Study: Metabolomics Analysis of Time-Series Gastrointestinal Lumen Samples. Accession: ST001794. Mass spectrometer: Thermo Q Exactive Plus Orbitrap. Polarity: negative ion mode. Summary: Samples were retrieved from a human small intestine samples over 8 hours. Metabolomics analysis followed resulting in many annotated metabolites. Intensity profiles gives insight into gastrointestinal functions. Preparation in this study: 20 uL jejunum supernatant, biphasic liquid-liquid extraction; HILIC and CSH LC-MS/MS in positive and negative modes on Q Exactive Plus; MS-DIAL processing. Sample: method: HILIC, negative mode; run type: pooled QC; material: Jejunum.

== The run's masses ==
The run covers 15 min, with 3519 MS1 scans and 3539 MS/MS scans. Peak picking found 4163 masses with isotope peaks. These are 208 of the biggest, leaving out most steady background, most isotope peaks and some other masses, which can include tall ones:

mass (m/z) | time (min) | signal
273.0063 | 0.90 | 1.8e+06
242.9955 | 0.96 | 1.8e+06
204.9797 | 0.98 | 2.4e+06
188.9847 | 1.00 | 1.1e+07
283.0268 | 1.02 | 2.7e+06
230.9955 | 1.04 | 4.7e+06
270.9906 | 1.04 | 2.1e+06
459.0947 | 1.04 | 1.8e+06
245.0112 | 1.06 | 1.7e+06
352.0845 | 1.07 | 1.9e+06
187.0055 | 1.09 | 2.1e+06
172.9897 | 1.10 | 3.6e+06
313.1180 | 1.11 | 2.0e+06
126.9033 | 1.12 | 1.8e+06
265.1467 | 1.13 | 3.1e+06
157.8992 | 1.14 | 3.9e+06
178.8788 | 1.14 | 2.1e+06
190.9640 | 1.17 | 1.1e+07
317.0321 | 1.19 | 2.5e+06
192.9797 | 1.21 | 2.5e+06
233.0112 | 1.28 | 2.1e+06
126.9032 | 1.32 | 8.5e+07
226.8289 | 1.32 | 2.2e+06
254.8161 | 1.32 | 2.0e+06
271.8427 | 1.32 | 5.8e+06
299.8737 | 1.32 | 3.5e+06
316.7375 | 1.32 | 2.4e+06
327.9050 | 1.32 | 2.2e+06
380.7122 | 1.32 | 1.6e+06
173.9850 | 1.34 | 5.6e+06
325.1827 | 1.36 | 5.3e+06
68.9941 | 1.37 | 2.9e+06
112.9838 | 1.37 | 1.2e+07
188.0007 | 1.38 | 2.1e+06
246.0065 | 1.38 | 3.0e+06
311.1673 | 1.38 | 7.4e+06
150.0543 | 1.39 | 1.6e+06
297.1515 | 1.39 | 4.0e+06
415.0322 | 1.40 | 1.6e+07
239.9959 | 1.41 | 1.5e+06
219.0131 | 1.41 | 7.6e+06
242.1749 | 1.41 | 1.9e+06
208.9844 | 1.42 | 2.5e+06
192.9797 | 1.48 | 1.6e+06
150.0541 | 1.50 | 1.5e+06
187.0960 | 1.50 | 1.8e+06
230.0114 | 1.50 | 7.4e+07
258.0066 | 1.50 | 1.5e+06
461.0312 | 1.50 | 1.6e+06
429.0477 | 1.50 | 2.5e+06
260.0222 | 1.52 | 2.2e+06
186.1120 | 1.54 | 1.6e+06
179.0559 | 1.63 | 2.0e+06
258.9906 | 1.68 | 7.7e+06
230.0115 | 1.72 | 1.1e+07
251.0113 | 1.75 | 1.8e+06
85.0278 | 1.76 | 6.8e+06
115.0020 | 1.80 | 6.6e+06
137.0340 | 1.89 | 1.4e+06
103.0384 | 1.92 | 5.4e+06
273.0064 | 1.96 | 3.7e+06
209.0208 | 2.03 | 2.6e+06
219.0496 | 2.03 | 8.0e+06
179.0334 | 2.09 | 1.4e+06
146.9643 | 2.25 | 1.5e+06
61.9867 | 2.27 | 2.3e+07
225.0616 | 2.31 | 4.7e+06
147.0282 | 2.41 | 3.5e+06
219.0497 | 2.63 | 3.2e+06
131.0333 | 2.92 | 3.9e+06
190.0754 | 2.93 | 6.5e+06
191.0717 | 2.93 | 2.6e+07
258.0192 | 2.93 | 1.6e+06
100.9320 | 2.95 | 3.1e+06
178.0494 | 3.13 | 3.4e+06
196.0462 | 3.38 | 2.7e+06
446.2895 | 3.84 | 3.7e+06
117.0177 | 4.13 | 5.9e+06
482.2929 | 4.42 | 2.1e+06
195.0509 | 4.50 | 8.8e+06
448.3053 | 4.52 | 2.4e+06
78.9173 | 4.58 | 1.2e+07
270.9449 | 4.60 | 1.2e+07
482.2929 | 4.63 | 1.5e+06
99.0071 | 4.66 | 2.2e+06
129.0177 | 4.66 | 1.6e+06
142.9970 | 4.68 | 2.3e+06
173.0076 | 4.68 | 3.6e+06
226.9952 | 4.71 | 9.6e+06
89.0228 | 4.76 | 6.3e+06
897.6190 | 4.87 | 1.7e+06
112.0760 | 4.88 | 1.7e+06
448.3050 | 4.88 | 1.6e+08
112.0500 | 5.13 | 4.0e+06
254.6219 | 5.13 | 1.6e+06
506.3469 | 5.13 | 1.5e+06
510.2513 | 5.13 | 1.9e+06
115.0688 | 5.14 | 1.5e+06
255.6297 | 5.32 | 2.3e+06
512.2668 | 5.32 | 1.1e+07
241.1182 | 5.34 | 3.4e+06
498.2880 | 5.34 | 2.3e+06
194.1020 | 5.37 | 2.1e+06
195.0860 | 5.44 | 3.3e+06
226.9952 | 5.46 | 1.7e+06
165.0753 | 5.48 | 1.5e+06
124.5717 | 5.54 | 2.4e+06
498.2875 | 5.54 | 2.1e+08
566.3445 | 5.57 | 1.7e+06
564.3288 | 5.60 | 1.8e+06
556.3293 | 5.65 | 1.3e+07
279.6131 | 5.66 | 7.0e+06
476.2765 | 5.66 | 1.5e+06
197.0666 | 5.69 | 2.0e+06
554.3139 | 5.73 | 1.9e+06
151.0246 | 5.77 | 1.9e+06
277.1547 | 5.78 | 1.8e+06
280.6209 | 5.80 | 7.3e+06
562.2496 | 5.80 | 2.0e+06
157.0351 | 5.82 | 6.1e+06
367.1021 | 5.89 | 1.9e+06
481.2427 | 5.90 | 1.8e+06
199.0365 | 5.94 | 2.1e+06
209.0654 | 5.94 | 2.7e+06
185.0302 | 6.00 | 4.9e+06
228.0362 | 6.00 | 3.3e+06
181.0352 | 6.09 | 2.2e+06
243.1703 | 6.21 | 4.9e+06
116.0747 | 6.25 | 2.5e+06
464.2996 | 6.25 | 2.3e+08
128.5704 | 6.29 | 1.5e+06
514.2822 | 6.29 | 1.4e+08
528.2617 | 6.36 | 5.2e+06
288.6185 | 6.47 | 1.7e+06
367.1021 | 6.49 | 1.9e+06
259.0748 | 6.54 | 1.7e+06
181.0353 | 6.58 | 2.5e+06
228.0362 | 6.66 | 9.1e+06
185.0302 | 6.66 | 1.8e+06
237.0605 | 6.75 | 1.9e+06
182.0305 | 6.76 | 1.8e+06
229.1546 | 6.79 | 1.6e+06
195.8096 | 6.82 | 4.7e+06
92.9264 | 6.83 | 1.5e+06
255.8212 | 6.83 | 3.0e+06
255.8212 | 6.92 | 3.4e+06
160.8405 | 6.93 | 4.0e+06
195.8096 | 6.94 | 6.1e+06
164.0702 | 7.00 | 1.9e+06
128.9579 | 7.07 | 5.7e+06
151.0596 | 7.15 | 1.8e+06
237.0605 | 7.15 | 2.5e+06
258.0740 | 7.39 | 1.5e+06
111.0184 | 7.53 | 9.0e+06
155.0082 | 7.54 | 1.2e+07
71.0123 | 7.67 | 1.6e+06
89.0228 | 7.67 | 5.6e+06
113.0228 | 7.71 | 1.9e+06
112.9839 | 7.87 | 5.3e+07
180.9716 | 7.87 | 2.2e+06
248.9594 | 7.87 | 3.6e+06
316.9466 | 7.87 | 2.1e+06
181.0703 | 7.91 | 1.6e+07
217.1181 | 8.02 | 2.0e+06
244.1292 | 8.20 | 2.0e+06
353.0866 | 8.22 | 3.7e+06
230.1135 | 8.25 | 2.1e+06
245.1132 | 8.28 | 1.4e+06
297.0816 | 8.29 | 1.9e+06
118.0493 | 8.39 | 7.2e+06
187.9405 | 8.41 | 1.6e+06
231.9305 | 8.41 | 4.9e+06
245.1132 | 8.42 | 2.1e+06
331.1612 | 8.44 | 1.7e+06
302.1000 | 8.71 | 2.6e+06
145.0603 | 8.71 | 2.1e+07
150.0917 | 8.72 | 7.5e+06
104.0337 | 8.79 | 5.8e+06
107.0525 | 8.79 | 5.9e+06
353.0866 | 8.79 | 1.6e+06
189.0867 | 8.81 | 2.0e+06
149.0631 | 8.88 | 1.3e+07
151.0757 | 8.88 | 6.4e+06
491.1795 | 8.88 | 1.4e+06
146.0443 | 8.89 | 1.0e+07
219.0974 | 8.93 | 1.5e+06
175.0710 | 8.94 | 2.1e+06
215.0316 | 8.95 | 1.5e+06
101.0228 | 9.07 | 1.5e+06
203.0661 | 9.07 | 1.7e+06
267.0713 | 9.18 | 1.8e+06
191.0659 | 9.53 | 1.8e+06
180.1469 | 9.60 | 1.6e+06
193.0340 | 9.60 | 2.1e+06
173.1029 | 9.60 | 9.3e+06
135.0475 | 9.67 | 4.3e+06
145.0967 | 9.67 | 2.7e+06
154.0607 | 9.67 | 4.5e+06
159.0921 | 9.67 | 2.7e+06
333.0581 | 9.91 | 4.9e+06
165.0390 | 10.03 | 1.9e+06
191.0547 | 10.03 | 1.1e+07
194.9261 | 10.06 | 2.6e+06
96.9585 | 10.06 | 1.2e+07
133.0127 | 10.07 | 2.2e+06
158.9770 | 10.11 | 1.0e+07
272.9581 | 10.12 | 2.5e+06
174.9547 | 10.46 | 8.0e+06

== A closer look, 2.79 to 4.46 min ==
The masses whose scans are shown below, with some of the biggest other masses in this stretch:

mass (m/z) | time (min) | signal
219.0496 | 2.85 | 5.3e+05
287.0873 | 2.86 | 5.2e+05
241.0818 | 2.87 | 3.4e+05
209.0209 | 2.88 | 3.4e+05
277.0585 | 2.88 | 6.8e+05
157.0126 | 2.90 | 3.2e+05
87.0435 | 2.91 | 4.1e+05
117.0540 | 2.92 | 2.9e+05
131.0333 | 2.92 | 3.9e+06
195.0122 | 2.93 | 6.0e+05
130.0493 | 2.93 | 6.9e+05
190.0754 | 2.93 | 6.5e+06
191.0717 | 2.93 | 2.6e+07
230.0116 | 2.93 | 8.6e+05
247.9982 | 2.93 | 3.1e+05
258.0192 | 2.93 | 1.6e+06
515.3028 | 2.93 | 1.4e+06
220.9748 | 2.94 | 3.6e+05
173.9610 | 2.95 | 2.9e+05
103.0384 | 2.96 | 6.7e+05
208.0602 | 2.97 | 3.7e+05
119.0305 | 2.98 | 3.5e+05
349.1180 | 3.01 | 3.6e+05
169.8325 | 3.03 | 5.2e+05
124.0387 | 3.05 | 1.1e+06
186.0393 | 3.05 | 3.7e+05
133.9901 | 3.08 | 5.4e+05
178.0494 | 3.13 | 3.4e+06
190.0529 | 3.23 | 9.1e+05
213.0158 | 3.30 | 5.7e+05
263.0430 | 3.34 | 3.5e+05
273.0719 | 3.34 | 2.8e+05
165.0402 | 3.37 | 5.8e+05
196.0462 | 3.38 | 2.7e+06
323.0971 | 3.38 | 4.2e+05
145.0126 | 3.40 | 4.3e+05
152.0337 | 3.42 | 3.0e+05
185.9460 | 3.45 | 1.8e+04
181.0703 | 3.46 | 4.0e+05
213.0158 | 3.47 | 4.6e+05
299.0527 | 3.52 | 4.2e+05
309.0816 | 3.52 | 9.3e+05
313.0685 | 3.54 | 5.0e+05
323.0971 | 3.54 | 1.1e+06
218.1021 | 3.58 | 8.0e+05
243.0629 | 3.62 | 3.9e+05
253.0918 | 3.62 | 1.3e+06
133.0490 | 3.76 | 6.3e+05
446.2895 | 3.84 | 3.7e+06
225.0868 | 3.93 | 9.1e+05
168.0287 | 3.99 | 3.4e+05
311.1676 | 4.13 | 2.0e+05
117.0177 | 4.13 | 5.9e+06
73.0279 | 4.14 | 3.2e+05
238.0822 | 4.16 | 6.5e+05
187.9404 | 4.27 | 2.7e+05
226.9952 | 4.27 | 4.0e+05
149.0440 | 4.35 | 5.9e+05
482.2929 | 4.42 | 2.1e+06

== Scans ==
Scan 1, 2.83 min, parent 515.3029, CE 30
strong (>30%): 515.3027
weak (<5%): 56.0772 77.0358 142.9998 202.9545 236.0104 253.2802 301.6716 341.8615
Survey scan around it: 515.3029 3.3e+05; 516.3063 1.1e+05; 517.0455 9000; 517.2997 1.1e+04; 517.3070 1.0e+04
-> The ion is C27H47O7S-. A better scan would help confirm this.

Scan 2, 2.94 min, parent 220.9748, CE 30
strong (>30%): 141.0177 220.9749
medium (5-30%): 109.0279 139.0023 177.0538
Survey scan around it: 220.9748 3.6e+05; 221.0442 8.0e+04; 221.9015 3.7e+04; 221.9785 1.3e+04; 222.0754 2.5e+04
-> C6H5O7S-; most likely C6H6O7S as [M-H]-. No structure assigned. Likely class: Organic sulfuric acids and derivatives.
Peak formulas, by exact mass:
220.9749: C6H5O7S- (precursor)
141.0177: C6H5O4- (loss of SO3)
Ranked candidates for C6H6O7S [M-H]-:
O=S(=O)(O)Oc1cc(O)c(O)c(O)c1 (in silico) (4%)
O=S(=O)(O)Oc1ccc(O)c(O)c1O (in silico) (4%)
(2,4,6-trihydroxyphenyl) hydrogen sulfate, O=S(=O)(O)Oc1c(O)cc(O)cc1O (in silico) (3%)
not listed (89%)

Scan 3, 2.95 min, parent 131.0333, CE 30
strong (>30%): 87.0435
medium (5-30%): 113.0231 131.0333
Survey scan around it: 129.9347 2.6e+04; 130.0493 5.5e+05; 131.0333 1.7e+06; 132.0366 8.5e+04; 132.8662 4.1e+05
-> The ion is C5H7O4-.
Peak formulas, by exact mass:
131.0333: C5H7O4- (precursor)
113.0231: C5H5O3- (loss of H2O)
87.0435: C4H7O2- (loss of CO2)

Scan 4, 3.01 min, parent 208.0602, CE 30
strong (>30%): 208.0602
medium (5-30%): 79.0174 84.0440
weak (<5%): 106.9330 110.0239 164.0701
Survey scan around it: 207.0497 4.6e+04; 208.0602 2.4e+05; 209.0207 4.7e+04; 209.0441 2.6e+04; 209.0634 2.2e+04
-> Tentative composition C10H10NO4-.
Peak formulas, by exact mass:
208.0602: C10H10NO4- (precursor)
164.0701: C9H10NO2- (loss of CO2)
110.0239: C5H4NO2- (loss of C5H6O2)
84.0440: C4H6NO-
79.0174: C5H3O-
Ranked candidates for C10H11NO4 [M-H]-:
CN1CC23C=CC(O2)C(C(=O)O)C3C1=O (12%)
1-(furan-2-ylmethyl)-5-oxopyrrolidine-2-carboxylic acid, O=C(O)C1CCC(=O)N1Cc1ccco1 (8%)
not listed (80%)

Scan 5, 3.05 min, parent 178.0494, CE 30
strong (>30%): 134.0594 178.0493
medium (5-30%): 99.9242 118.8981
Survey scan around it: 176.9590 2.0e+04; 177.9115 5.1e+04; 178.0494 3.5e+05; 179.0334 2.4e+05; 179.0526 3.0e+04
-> C9H8NO3-; most likely C9H9NO3 as [M-H]-. No structure assigned.
Peak formulas, by exact mass:
178.0493: C9H8NO3- (precursor)
134.0594: C8H8NO- (loss of CO2)
Ranked candidates for C9H9NO3 [M-H]-:
4-Acetamidobenzoic acid, CC(=O)Nc1ccc(C(=O)O)cc1 (14%)
Hippuric acid, O=C(O)CNC(=O)c1ccccc1 (6%)
not listed (80%)

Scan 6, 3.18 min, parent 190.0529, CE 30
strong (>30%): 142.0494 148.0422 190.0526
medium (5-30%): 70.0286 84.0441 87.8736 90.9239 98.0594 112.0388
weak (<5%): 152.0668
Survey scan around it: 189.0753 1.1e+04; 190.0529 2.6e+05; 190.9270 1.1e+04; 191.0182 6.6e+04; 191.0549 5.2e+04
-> Neutral formula C7H13NO3S ([M-H]-); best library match N-acetyl-dl-methionine, SMILES CSCCC(N=C(C)O)C(=O)O.
Peak formulas, by exact mass:
190.0526: C7H12NO3S- (precursor)
148.0422: C5H10NO2S- (loss of C2H2O)
142.0494: C6H8NO3- (loss of CH4S)
112.0388: C5H6NO2- (loss of C2H6OS)
98.0594: C5H8NO- (loss of C2H4O2S)
84.0441: C4H6NO-
70.0286: C3H4NO-

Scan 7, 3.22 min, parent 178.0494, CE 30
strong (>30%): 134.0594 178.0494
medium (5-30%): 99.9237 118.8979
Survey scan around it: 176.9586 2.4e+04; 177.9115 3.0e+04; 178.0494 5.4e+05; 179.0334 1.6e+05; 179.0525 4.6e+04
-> C9H8NO3-; most likely C9H9NO3 as [M-H]-. No structure assigned.
Peak formulas, by exact mass:
178.0494: C9H8NO3- (precursor)
134.0594: C8H8NO- (loss of CO2)
Ranked candidates for C9H9NO3 [M-H]-:
4-Acetamidobenzoic acid, CC(=O)Nc1ccc(C(=O)O)cc1 (14%)
Hippuric acid, O=C(O)CNC(=O)c1ccccc1 (6%)
not listed (80%)

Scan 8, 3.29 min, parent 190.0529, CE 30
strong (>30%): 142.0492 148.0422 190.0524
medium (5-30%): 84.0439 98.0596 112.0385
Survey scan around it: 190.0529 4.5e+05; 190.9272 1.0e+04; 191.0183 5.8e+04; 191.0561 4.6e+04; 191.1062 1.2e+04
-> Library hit: N-acetyl-dl-methionine; C7H13NO3S; [M-H]-; CSCCC(N=C(C)O)C(=O)O. Stereochemistry is not determined. Compound class: Organic acids and derivatives > Carboxylic acids and derivatives.
Peak formulas, by exact mass:
190.0524: C7H12NO3S- (precursor)
148.0422: C5H10NO2S- (loss of C2H2O)
142.0492: C6H8NO3- (loss of CH4S)
112.0385: C5H6NO2- (loss of C2H6OS)
98.0596: C5H8NO- (loss of C2H4O2S)
84.0439: C4H6NO-

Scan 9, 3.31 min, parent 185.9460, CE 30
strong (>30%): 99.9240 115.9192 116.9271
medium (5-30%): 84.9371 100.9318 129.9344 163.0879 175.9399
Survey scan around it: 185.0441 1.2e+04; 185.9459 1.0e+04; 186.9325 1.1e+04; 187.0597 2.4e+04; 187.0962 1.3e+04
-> Reads as inorganic or metal-containing ion. The spectrum may be mixed.

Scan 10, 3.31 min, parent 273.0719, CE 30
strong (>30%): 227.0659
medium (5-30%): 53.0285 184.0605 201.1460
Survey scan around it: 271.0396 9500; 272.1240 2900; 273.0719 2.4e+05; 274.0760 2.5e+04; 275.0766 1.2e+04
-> The ion is C10H13N2O7-.
Peak formulas, by exact mass:
227.0659: C9H11N2O5- (loss of CH2O2)
184.0605: C8H10NO4- (loss of C2H3NO3)

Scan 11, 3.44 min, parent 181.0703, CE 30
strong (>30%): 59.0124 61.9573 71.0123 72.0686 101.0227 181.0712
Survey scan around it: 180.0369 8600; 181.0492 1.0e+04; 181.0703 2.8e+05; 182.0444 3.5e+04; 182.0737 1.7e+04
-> The ion is C6H13O6-.
Peak formulas, by exact mass:
181.0712: C6H13O6- (precursor)
101.0227: C4H5O3-
71.0123: C3H3O2-
59.0124: C2H3O2-

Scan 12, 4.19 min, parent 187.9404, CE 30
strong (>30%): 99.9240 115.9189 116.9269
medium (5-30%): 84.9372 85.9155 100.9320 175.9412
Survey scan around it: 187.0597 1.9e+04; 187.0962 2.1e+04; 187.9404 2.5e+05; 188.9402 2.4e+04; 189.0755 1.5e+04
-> Reads as inorganic or metal-containing ion.

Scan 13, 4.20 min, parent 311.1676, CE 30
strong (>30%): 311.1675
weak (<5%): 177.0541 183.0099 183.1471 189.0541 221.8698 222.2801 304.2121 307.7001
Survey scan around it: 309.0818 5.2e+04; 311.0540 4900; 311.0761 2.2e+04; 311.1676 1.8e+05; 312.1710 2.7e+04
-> The ion is C17H27O3S-. A better scan would help confirm this.

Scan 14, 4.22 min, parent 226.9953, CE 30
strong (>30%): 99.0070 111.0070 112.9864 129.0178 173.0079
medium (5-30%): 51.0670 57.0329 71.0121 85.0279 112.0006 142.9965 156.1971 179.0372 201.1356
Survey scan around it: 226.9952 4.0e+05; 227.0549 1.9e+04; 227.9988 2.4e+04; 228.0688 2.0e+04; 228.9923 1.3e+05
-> C6H8ClO7-; most likely C6H9ClO7 as [M-H]-. No structure assigned.
Peak formulas, by exact mass:
173.0079: C6H5O6-
142.9965: C5H3O5-
129.0178: C5H5O4- (loss of CH3ClO3)
112.9864: C4HO4-
111.0070: C5H3O3-
99.0070: C4H3O3-
85.0279: C4H5O2-
71.0121: C3H3O2-
57.0329: C3H5O-
Ranked candidates:
O=C1OC(C(O)CO)C2(O)OC12O as [M+Cl]- (8%)
5-[(1S)-1,2-dihydroxyethyl]-4-hydroperoxyoxolane-2,3-dione, O=C1OC(C(O)CO)C(OO)C1=O as [M+Cl]- (7%)
5-[(1S)-1,2-dihydroxyethyl]-3,3-dihydroxyoxolane-2,4-dione, O=C1OC(C(O)CO)C(=O)C1(O)O as [M+Cl]- (6%)
O=C(O)C(O)C(O)C(Cl)C(O)C(=O)O as [M-H]- (in silico) (4%)
not listed (75%)

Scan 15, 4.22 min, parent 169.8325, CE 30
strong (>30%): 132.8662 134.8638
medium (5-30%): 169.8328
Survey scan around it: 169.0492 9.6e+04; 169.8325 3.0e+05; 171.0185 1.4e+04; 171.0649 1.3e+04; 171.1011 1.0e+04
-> Reads as inorganic or metal-containing ion. A better scan would help confirm this.

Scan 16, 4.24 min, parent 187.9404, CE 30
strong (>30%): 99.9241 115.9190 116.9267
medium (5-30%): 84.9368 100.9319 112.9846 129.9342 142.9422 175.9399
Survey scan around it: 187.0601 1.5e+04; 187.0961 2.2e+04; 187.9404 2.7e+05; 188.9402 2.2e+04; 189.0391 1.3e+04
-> Reads as inorganic or metal-containing ion.

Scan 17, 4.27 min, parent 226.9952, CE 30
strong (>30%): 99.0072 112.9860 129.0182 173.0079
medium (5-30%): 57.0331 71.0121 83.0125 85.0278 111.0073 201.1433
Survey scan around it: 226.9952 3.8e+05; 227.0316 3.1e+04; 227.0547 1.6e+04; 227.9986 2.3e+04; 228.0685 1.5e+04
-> C6H8ClO7-; most likely C6H9ClO7 as [M-H]-. No structure assigned.
Peak formulas, by exact mass:
173.0079: C6H5O6-
129.0182: C5H5O4- (loss of CH3ClO3)
112.9860: C4HO4-
111.0073: C5H3O3-
99.0072: C4H3O3-
85.0278: C4H5O2-
83.0125: C4H3O2-
71.0121: C3H3O2-
57.0331: C3H5O-
Ranked candidates:
O=C1OC(C(O)CO)C2(O)OC12O as [M+Cl]- (8%)
5-[(1S)-1,2-dihydroxyethyl]-4-hydroperoxyoxolane-2,3-dione, O=C1OC(C(O)CO)C(OO)C1=O as [M+Cl]- (7%)
5-[(1S)-1,2-dihydroxyethyl]-3,3-dihydroxyoxolane-2,4-dione, O=C1OC(C(O)CO)C(=O)C1(O)O as [M+Cl]- (6%)
O=C(O)C(O)C(O)C(Cl)C(O)C(=O)O as [M-H]- (in silico) (4%)
not listed (75%)

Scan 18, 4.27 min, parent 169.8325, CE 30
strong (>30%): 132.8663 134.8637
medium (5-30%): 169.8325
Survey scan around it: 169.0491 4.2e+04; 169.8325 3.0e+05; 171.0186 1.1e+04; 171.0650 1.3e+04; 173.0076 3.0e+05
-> Reads as inorganic or metal-containing ion. A better scan would help confirm this.

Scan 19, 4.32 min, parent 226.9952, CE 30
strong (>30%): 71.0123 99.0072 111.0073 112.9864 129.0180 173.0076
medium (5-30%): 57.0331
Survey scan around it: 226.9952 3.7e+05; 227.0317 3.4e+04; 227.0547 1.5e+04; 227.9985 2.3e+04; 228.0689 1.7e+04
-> C6H8ClO7-; most likely C6H9ClO7 as [M-H]-. No structure assigned.
Peak formulas, by exact mass:
173.0076: C6H5O6-
129.0180: C5H5O4- (loss of CH3ClO3)
112.9864: C4HO4-
111.0073: C5H3O3-
99.0072: C4H3O3-
71.0123: C3H3O2-
57.0331: C3H5O-
Ranked candidates:
O=C1OC(C(O)CO)C2(O)OC12O as [M+Cl]- (8%)
5-[(1S)-1,2-dihydroxyethyl]-4-hydroperoxyoxolane-2,3-dione, O=C1OC(C(O)CO)C(OO)C1=O as [M+Cl]- (7%)
5-[(1S)-1,2-dihydroxyethyl]-3,3-dihydroxyoxolane-2,4-dione, O=C1OC(C(O)CO)C(=O)C1(O)O as [M+Cl]- (6%)
O=C(O)C(O)C(O)C(Cl)C(O)C(=O)O as [M-H]- (in silico) (4%)
not listed (75%)

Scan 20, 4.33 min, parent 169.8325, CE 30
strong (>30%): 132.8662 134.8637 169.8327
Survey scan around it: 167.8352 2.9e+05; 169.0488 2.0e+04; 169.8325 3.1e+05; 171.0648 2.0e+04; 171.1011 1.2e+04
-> Reads as inorganic or metal-containing ion.

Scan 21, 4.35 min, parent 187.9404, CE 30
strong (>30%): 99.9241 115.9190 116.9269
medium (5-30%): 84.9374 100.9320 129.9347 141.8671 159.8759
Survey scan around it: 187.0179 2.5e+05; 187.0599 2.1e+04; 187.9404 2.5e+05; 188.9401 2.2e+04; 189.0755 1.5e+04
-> Reads as inorganic or metal-containing ion.

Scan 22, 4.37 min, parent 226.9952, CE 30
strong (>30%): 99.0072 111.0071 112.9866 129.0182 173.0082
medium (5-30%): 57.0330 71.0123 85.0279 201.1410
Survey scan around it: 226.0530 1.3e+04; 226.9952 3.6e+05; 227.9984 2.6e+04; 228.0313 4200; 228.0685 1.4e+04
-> C6H8ClO7-; most likely C6H9ClO7 as [M-H]-. No structure assigned.
Peak formulas, by exact mass:
173.0082: C6H5O6-
129.0182: C5H5O4- (loss of CH3ClO3)
112.9866: C4HO4-
111.0071: C5H3O3-
99.0072: C4H3O3-
85.0279: C4H5O2-
71.0123: C3H3O2-
57.0330: C3H5O-
Ranked candidates:
O=C1OC(C(O)CO)C2(O)OC12O as [M+Cl]- (8%)
5-[(1S)-1,2-dihydroxyethyl]-4-hydroperoxyoxolane-2,3-dione, O=C1OC(C(O)CO)C(OO)C1=O as [M+Cl]- (7%)
5-[(1S)-1,2-dihydroxyethyl]-3,3-dihydroxyoxolane-2,4-dione, O=C1OC(C(O)CO)C(=O)C1(O)O as [M+Cl]- (6%)
O=C(O)C(O)C(O)C(Cl)C(O)C(=O)O as [M-H]- (in silico) (4%)
not listed (75%)

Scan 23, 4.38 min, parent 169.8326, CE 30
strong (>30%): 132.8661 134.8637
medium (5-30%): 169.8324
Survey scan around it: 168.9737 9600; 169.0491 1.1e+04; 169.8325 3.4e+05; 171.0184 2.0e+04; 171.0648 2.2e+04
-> Reads as inorganic or metal-containing ion. A better scan would help confirm this.

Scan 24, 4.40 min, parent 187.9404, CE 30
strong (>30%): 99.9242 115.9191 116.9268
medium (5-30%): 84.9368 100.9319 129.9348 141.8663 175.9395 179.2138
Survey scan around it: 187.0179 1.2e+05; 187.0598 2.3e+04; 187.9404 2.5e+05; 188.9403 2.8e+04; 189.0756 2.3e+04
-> Reads as inorganic or metal-containing ion.

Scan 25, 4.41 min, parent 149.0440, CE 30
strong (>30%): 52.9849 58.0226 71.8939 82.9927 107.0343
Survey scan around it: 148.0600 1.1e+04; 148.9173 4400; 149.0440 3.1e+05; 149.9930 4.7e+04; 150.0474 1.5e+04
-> Tentative composition C5H9O5-. Some main peaks are unassigned, so the spectrum may be mixed.

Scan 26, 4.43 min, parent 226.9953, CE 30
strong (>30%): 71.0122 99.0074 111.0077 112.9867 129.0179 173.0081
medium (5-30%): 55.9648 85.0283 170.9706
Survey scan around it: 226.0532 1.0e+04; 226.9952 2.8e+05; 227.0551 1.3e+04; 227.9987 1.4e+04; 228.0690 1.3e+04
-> C6H8ClO7-; most likely C6H9ClO7 as [M-H]-. No structure assigned.
Peak formulas, by exact mass:
173.0081: C6H5O6-
129.0179: C5H5O4- (loss of CH3ClO3)
112.9867: C4HO4-
111.0077: C5H3O3-
99.0074: C4H3O3-
85.0283: C4H5O2-
71.0122: C3H3O2-
Ranked candidates:
O=C1OC(C(O)CO)C2(O)OC12O as [M+Cl]- (8%)
5-[(1S)-1,2-dihydroxyethyl]-4-hydroperoxyoxolane-2,3-dione, O=C1OC(C(O)CO)C(OO)C1=O as [M+Cl]- (7%)
5-[(1S)-1,2-dihydroxyethyl]-3,3-dihydroxyoxolane-2,4-dione, O=C1OC(C(O)CO)C(=O)C1(O)O as [M+Cl]- (6%)
O=C(O)C(O)C(O)C(Cl)C(O)C(=O)O as [M-H]- (in silico) (4%)
not listed (75%)

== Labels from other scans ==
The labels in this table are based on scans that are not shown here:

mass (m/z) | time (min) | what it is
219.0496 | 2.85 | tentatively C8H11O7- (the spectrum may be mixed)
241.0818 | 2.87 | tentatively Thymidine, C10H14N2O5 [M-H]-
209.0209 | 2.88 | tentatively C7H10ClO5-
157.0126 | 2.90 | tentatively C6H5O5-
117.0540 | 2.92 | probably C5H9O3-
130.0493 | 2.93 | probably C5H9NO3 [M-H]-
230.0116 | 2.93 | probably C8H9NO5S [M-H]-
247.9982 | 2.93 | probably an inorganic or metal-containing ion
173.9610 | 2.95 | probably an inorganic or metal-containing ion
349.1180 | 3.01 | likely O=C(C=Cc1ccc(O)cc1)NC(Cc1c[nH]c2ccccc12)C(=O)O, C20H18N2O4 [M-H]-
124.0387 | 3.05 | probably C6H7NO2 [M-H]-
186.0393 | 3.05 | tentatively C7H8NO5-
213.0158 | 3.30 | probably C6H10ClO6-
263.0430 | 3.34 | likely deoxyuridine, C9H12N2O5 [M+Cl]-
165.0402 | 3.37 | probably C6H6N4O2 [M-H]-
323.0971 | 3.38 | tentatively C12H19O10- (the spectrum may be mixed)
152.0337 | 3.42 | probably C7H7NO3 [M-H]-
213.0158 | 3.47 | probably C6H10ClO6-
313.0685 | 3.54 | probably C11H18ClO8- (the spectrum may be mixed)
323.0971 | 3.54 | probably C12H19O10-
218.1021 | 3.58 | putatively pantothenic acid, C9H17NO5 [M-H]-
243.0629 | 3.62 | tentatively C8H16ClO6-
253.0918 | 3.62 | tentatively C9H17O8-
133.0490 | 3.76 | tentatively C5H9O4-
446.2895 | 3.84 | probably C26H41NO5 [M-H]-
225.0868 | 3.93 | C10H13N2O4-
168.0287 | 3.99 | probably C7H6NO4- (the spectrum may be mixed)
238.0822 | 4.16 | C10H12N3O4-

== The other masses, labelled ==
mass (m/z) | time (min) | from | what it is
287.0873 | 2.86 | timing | probably [M+HCOO]- of the molecule that gives 241.0818 (tentatively Thymidine)
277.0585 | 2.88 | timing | probably [M+Cl]- of the molecule that gives 241.0818 (tentatively Thymidine)
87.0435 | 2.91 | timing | probably an in-source fragment of the molecule that gives 131.0333 (C5H7O4-)
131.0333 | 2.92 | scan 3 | C5H7O4-
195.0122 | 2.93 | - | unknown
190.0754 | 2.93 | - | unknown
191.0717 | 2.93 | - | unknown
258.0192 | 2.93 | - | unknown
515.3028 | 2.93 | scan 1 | probably C27H47O7S-
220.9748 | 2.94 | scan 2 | probably C6H6O7S [M-H]-
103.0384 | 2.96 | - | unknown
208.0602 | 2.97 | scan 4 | tentatively C10H10NO4-
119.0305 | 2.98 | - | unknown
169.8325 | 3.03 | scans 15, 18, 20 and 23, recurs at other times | probably an inorganic or metal-containing ion (perhaps background, or a peak's tail)
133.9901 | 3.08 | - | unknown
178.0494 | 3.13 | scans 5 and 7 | probably C9H9NO3 [M-H]-
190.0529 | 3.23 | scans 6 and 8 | putatively N-acetyl-dl-methionine, C7H13NO3S [M-H]-
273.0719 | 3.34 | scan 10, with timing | probably [M+HCOO]- of the molecule that gives 263.0430 (likely deoxyuridine)
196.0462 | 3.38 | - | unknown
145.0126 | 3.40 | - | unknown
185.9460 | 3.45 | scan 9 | probably an inorganic or metal-containing ion
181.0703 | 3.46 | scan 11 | C6H13O6-
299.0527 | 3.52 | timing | probably [M+Cl]- of the molecule that gives 323.0971 (C10H16O8)
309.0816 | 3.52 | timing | probably [M+HCOO]- of the molecule that gives 323.0971 (C10H16O8)
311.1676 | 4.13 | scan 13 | probably C17H27O3S-
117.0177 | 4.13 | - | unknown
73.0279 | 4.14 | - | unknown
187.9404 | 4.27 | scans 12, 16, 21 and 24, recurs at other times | probably an inorganic or metal-containing ion (perhaps background, or a peak's tail)
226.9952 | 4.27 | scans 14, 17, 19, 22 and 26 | probably C6H9ClO7 [M-H]-
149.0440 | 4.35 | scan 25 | tentatively C5H9O5- (the spectrum may be mixed)
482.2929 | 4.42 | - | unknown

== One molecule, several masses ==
- At 2.87 min, 3 masses probably come from one molecule, tentatively Thymidine (C10H14N2O5): 241.0818 [M-H]-, 287.0873 [M+HCOO]- and 277.0585 [M+Cl]-.
- At 3.34 min, 2 masses probably come from one molecule, likely deoxyuridine (C9H12N2O5): 263.0430 [M+Cl]- and 273.0719 [M+HCOO]-.
- At 3.54 min, 3 masses probably come from one molecule, C10H16O8: 323.0971 [M+CH3COO]-, 309.0816 [M+HCOO]- and 299.0527 [M+Cl]-.